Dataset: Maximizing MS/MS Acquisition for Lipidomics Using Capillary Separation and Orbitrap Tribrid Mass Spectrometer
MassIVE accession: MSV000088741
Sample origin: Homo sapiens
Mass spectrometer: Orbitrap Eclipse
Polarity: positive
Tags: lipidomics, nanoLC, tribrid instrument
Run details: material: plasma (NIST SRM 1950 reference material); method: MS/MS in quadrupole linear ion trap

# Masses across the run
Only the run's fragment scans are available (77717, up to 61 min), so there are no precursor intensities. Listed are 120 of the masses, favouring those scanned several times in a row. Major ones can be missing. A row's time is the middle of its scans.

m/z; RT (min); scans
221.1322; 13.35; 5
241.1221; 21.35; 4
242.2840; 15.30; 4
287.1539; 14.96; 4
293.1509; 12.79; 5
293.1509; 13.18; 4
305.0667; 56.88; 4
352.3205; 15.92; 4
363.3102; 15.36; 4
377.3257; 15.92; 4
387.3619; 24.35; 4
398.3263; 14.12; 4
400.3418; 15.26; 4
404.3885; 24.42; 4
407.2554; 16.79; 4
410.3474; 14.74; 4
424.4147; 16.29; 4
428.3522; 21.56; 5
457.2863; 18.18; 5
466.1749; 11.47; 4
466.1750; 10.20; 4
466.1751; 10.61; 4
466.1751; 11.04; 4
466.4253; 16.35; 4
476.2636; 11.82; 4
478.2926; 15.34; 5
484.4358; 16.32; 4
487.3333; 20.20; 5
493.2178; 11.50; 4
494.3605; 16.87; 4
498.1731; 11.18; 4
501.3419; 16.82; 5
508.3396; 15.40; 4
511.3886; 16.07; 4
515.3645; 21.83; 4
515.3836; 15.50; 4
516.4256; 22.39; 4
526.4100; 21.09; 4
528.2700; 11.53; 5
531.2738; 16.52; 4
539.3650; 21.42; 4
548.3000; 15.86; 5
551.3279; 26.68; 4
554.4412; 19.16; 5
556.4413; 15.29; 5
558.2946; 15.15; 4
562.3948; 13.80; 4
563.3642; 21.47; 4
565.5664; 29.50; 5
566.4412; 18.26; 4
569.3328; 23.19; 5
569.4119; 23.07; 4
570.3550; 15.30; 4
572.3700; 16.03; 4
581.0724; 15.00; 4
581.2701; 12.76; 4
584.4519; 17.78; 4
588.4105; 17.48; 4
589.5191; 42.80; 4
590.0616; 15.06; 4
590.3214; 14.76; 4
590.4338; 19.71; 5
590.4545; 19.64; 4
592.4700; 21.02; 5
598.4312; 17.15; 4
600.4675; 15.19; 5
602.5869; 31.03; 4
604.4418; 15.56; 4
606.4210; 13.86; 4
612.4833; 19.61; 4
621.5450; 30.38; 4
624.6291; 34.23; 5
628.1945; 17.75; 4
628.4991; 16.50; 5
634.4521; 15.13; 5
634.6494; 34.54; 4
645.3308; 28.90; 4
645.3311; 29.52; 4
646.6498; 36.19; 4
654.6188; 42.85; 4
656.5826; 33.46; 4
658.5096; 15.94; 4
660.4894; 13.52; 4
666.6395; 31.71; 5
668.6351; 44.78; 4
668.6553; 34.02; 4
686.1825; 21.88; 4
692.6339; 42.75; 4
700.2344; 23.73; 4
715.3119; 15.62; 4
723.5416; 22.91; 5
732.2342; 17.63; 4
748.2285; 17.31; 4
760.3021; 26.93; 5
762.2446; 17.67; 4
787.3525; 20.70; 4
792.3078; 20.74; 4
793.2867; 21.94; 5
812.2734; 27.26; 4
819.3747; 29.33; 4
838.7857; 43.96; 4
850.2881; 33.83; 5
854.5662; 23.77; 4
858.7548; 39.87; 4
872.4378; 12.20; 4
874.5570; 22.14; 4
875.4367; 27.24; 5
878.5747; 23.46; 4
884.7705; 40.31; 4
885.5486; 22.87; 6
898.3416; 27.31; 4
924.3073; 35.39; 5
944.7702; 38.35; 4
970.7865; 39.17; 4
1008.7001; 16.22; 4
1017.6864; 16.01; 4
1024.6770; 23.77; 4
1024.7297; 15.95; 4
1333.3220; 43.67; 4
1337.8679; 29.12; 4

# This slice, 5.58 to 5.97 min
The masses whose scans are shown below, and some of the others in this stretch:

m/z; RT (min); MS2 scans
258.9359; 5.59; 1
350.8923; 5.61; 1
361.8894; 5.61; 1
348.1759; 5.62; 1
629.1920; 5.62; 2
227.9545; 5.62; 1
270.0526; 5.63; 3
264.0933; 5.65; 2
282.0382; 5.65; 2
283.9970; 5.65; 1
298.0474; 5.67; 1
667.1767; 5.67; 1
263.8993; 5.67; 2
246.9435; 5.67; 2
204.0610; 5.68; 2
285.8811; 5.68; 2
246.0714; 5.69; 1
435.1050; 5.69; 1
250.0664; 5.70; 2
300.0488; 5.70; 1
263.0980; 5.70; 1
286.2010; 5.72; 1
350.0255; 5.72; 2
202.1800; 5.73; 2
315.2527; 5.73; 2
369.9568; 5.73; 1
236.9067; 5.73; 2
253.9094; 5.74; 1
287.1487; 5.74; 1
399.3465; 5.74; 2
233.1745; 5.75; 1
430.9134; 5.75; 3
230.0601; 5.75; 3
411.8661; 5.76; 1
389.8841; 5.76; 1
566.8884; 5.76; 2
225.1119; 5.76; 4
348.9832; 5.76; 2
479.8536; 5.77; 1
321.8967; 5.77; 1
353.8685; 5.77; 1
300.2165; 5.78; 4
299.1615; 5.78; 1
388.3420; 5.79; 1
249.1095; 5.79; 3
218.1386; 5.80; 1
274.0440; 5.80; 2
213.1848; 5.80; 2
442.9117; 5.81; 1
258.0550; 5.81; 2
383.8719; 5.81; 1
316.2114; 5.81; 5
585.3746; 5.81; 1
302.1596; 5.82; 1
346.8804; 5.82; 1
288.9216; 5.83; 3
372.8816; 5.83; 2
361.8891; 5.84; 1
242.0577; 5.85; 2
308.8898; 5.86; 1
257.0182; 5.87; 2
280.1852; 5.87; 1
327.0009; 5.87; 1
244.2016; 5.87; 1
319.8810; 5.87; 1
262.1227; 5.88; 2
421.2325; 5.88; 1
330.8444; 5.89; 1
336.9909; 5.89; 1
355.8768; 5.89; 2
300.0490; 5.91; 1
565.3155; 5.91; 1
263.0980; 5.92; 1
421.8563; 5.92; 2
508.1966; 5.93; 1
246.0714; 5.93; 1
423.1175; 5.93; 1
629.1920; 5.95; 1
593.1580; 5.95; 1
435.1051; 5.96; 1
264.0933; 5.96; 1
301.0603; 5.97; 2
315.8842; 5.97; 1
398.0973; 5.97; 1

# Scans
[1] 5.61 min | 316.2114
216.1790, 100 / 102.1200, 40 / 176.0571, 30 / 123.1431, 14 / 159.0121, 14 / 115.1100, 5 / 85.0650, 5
Tentative composition C16H30NO5+. This scan alone may not settle the call.

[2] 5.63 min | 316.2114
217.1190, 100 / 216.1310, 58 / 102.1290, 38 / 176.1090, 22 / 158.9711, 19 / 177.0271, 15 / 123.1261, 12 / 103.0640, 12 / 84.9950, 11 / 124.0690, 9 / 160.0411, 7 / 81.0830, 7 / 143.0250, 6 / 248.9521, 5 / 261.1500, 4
The ion is C16H30NO5+. This scan alone may not settle the call. Some main peaks are unassigned, so the spectrum may be mixed.

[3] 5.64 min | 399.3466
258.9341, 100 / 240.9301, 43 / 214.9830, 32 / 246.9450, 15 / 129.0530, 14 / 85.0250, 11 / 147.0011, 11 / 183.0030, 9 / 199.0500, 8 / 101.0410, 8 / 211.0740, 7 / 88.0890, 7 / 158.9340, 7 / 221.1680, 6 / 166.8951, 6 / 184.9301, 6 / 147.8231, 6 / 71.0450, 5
Tentative composition C24H47O4+. Some main peaks are unassigned, so the spectrum may be mixed.

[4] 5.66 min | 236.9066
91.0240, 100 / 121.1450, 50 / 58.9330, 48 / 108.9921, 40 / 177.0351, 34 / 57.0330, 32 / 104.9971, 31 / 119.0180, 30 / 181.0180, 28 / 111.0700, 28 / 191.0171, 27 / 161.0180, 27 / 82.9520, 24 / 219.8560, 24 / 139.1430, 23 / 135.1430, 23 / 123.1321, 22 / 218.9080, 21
No confident formula. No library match.

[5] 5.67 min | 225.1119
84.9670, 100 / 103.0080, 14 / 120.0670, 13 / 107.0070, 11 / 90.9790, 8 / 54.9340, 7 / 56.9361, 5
The ion is C12H17O4+. This scan alone may not settle the call. Some main peaks are unassigned, so the spectrum may be mixed.

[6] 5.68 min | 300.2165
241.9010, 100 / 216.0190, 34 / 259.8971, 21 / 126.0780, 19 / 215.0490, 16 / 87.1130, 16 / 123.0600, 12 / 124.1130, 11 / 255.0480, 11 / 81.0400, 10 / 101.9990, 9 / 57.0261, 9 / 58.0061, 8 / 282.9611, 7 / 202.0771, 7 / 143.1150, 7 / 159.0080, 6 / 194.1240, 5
Tentative composition C16H30NO4+. This scan alone may not settle the call. Some main peaks are unassigned, so the spectrum may be mixed.

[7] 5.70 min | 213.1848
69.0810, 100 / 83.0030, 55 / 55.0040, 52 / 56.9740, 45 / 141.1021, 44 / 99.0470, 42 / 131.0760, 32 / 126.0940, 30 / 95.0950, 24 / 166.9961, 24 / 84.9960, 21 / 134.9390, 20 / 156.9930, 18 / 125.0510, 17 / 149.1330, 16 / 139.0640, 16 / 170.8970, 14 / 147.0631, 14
Tentative composition C13H25O2+. Some main peaks are unassigned, so the spectrum may be mixed.

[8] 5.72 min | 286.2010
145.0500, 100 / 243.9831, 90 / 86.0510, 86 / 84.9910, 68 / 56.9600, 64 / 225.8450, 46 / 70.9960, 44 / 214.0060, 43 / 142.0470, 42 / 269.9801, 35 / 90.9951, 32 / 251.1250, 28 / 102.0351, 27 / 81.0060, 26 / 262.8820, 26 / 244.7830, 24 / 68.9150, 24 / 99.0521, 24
Tentative composition C15H28NO4+. Some main peaks are unassigned, so the spectrum may be mixed.

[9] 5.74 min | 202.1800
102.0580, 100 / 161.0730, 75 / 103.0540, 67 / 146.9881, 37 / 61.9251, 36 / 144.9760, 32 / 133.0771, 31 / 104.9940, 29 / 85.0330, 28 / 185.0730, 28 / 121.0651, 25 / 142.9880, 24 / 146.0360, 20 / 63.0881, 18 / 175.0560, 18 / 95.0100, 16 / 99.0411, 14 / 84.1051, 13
Tentative composition C11H24NO2+. Some main peaks are unassigned, so the spectrum may be mixed.

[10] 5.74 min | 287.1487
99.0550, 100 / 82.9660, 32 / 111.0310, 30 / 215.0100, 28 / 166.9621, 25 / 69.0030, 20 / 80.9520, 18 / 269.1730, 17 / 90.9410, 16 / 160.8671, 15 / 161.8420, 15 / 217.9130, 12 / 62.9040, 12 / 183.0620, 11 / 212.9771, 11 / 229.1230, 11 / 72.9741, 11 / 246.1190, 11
No confident formula. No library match.

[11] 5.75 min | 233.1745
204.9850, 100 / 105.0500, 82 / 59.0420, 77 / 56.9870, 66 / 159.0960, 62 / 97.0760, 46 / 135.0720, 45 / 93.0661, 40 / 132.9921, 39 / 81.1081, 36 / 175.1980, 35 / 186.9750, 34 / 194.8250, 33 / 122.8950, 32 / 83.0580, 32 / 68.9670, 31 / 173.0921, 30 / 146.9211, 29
No confident formula. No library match.

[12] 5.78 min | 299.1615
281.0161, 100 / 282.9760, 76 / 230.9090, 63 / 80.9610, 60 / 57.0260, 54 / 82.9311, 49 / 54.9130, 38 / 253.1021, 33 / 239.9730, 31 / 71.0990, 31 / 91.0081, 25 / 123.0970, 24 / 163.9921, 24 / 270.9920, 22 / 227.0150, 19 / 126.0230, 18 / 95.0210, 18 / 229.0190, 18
No confident formula. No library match.

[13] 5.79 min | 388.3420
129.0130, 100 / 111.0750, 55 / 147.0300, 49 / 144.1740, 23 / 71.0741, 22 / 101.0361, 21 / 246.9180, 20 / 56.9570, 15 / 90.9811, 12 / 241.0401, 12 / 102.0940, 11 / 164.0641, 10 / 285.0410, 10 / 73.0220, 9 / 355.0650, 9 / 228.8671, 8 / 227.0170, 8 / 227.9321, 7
Tentative composition C22H46NO4+. Some main peaks are unassigned, so the spectrum may be mixed.

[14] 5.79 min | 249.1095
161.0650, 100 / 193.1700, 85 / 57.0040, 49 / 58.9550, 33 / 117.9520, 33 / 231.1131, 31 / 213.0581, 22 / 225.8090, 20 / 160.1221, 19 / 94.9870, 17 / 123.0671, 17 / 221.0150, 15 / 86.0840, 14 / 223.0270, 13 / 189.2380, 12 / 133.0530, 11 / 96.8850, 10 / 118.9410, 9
Tentative composition C12H18NaO4+. This ion alone may not settle the call. Some main peaks are unassigned, so the spectrum may be mixed.

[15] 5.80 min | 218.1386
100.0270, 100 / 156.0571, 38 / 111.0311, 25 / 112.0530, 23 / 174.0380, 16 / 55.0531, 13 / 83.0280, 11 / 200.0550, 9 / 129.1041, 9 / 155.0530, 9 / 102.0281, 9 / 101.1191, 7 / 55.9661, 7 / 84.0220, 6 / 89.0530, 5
Tentative composition C10H20NO4+. Some main peaks are unassigned, so the spectrum may be mixed.

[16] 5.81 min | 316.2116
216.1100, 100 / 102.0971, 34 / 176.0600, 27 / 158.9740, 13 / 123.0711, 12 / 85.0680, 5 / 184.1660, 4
The ion is C16H30NO5+. This scan alone may not settle the call. Some main peaks are unassigned, so the spectrum may be mixed.

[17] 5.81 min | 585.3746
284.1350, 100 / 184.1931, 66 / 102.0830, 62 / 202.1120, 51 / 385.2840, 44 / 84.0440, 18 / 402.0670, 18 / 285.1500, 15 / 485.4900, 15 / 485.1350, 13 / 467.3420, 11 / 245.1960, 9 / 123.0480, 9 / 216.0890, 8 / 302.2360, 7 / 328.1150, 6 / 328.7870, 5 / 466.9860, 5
Tentative composition C30H53N2O9+. This scan alone may not settle the call.

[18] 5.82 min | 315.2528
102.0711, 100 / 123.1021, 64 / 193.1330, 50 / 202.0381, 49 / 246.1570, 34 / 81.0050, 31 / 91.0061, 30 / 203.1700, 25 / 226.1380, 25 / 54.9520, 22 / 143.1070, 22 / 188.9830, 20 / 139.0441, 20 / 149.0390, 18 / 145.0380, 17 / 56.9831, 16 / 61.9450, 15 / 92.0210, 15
Tentative composition C18H35O4+. This scan alone may not settle the call. Some main peaks are unassigned, so the spectrum may be mixed.

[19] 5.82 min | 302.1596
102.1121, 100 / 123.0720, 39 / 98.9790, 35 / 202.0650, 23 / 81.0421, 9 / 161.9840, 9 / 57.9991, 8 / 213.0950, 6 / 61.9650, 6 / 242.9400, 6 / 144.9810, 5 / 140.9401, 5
The ion is C14H24NO6+. This scan alone may not settle the call. Some main peaks are unassigned, so the spectrum may be mixed.

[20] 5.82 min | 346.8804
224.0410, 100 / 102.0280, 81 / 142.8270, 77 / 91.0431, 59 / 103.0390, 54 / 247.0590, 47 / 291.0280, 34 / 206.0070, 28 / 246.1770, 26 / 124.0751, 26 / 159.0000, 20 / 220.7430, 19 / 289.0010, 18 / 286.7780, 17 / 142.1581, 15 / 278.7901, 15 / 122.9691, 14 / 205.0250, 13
Likely inorganic or metal-containing ion. This scan alone may not settle the call. Estimated probability 0.78.

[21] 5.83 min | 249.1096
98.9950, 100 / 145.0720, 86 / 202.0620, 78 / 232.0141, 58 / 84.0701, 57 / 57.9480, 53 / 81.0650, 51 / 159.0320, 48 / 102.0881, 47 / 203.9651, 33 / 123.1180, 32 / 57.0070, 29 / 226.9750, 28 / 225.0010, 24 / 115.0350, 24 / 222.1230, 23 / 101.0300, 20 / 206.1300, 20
The ion is C12H18NaO4+. This ion alone may not settle the call. Some main peaks are unassigned, so the spectrum may be mixed.

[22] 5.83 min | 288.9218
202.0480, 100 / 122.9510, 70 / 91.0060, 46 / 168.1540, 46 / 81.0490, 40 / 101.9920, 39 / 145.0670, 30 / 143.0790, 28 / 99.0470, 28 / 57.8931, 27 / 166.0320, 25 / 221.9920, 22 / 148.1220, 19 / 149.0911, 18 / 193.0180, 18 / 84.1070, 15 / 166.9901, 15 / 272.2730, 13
Likely inorganic or metal-containing ion. This scan alone may not settle the call. Estimated probability 0.78.

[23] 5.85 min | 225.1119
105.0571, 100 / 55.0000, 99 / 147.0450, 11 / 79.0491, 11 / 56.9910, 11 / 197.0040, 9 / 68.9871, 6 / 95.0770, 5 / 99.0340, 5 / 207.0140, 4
The ion is C12H17O4+. This scan alone may not settle the call. Some main peaks are unassigned, so the spectrum may be mixed.

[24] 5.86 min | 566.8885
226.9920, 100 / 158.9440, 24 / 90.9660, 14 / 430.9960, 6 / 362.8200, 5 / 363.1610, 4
Likely salt cluster ion. This scan alone may not settle the call. Estimated probability 0.78.

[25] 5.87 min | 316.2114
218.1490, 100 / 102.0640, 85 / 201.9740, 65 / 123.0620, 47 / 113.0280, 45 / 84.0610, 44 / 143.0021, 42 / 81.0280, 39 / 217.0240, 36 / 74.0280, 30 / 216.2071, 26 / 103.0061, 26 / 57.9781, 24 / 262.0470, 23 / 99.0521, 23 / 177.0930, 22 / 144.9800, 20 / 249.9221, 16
Tentative composition C16H30NO5+. This scan alone may not settle the call. Some main peaks are unassigned, so the spectrum may be mixed.

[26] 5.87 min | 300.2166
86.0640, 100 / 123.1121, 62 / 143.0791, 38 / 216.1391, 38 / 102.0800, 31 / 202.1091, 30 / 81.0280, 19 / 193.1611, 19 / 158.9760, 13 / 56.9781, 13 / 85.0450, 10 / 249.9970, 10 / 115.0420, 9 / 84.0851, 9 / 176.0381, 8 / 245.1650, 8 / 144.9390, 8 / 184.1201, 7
Tentative composition C16H30NO4+. This scan alone may not settle the call. Some main peaks are unassigned, so the spectrum may be mixed.

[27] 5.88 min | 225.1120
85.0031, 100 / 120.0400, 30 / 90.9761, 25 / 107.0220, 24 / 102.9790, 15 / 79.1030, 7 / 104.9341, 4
The ion is C12H17O4+. This scan alone may not settle the call. Some main peaks are unassigned, so the spectrum may be mixed.

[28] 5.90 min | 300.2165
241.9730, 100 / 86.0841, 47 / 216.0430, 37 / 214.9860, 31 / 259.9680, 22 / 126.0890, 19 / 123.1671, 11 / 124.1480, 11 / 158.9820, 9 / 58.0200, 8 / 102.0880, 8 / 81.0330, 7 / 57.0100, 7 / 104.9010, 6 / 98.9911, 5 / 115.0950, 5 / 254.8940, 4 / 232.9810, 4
Tentative composition C16H30NO4+. This scan alone may not settle the call. Some main peaks are unassigned, so the spectrum may be mixed.

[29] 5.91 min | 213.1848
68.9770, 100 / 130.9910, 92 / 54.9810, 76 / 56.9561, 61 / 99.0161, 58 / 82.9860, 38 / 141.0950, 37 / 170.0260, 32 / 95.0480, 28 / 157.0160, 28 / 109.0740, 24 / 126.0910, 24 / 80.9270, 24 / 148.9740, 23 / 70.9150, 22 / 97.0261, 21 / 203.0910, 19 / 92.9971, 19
Tentative composition C13H25O2+. Some main peaks are unassigned, so the spectrum may be mixed.

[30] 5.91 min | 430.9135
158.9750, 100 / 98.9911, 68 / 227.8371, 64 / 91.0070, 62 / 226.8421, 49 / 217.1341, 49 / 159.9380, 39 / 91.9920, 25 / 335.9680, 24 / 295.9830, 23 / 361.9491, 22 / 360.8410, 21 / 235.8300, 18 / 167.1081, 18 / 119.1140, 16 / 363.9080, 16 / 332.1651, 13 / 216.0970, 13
Likely salt cluster ion. This scan alone may not settle the call. Estimated probability 0.83.

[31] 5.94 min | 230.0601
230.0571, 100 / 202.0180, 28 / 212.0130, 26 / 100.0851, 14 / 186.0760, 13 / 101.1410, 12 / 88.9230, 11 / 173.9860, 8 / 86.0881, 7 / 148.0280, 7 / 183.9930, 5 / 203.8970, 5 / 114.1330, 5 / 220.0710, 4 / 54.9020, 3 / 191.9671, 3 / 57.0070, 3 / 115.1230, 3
No confident formula. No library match.

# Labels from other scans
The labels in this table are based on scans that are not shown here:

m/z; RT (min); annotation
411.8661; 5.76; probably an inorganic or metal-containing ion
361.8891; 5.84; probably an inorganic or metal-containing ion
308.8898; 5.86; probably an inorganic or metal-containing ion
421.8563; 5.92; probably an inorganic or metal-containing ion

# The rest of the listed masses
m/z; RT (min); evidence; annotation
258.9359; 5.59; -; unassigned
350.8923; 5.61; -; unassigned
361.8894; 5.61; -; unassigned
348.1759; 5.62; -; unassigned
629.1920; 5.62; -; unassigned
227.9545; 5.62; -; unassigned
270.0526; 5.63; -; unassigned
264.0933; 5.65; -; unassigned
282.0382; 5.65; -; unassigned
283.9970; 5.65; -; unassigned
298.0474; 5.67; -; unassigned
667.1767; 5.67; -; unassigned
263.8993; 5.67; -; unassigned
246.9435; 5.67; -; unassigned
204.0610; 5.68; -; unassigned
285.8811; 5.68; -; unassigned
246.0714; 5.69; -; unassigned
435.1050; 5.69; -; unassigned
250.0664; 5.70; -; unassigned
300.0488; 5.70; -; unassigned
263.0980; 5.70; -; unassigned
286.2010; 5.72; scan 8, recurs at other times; tentatively C15H28NO4+ (the spectrum may be mixed) (perhaps background, or a peak's tail)
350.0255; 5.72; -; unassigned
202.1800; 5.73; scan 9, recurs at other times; tentatively C11H24NO2+ (the spectrum may be mixed) (perhaps background, or a peak's tail)
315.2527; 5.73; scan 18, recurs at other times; tentatively C18H35O4+ (the spectrum may be mixed) (perhaps background, or a peak's tail)
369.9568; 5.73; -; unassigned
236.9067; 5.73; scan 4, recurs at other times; unassigned (perhaps background, or a peak's tail)
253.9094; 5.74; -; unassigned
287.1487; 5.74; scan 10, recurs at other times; unassigned (perhaps background, or a peak's tail)
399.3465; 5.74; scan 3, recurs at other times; tentatively C24H47O4+ (the spectrum may be mixed) (perhaps background, or a peak's tail)
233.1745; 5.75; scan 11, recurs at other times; unassigned (perhaps background, or a peak's tail)
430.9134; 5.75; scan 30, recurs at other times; probably a salt cluster ion (perhaps background, or a peak's tail)
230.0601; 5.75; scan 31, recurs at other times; unassigned (perhaps background, or a peak's tail)
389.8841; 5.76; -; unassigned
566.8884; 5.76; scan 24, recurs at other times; probably a salt cluster ion (perhaps background, or a peak's tail)
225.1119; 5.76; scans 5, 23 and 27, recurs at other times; probably C12H17O4+ (the spectrum may be mixed) (perhaps background, or a peak's tail)
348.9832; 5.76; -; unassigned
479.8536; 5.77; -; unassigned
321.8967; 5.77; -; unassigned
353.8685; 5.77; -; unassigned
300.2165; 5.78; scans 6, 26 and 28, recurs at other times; tentatively C16H30NO4+ (the spectrum may be mixed) (perhaps background, or a peak's tail)
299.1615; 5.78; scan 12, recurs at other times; unassigned (perhaps background, or a peak's tail)
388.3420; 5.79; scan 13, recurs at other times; tentatively C22H46NO4+ (the spectrum may be mixed) (perhaps background, or a peak's tail)
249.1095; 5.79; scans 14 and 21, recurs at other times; tentatively C12H18NaO4+ (the spectrum may be mixed) (perhaps background, or a peak's tail)
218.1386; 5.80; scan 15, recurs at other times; tentatively C10H20NO4+ (the spectrum may be mixed) (perhaps background, or a peak's tail)
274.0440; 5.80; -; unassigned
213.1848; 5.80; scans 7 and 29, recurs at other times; tentatively C13H25O2+ (the spectrum may be mixed) (perhaps background, or a peak's tail)
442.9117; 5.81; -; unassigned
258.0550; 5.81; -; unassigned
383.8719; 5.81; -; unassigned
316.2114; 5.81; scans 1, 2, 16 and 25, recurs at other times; tentatively C16H30NO5+ (perhaps background, or a peak's tail)
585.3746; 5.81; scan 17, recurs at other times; tentatively C30H53N2O9+ (perhaps background, or a peak's tail)
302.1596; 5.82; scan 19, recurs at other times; probably C14H24NO6+ (the spectrum may be mixed) (perhaps background, or a peak's tail)
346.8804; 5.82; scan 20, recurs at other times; probably an inorganic or metal-containing ion (perhaps background, or a peak's tail)
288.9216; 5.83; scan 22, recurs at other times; probably an inorganic or metal-containing ion (perhaps background, or a peak's tail)
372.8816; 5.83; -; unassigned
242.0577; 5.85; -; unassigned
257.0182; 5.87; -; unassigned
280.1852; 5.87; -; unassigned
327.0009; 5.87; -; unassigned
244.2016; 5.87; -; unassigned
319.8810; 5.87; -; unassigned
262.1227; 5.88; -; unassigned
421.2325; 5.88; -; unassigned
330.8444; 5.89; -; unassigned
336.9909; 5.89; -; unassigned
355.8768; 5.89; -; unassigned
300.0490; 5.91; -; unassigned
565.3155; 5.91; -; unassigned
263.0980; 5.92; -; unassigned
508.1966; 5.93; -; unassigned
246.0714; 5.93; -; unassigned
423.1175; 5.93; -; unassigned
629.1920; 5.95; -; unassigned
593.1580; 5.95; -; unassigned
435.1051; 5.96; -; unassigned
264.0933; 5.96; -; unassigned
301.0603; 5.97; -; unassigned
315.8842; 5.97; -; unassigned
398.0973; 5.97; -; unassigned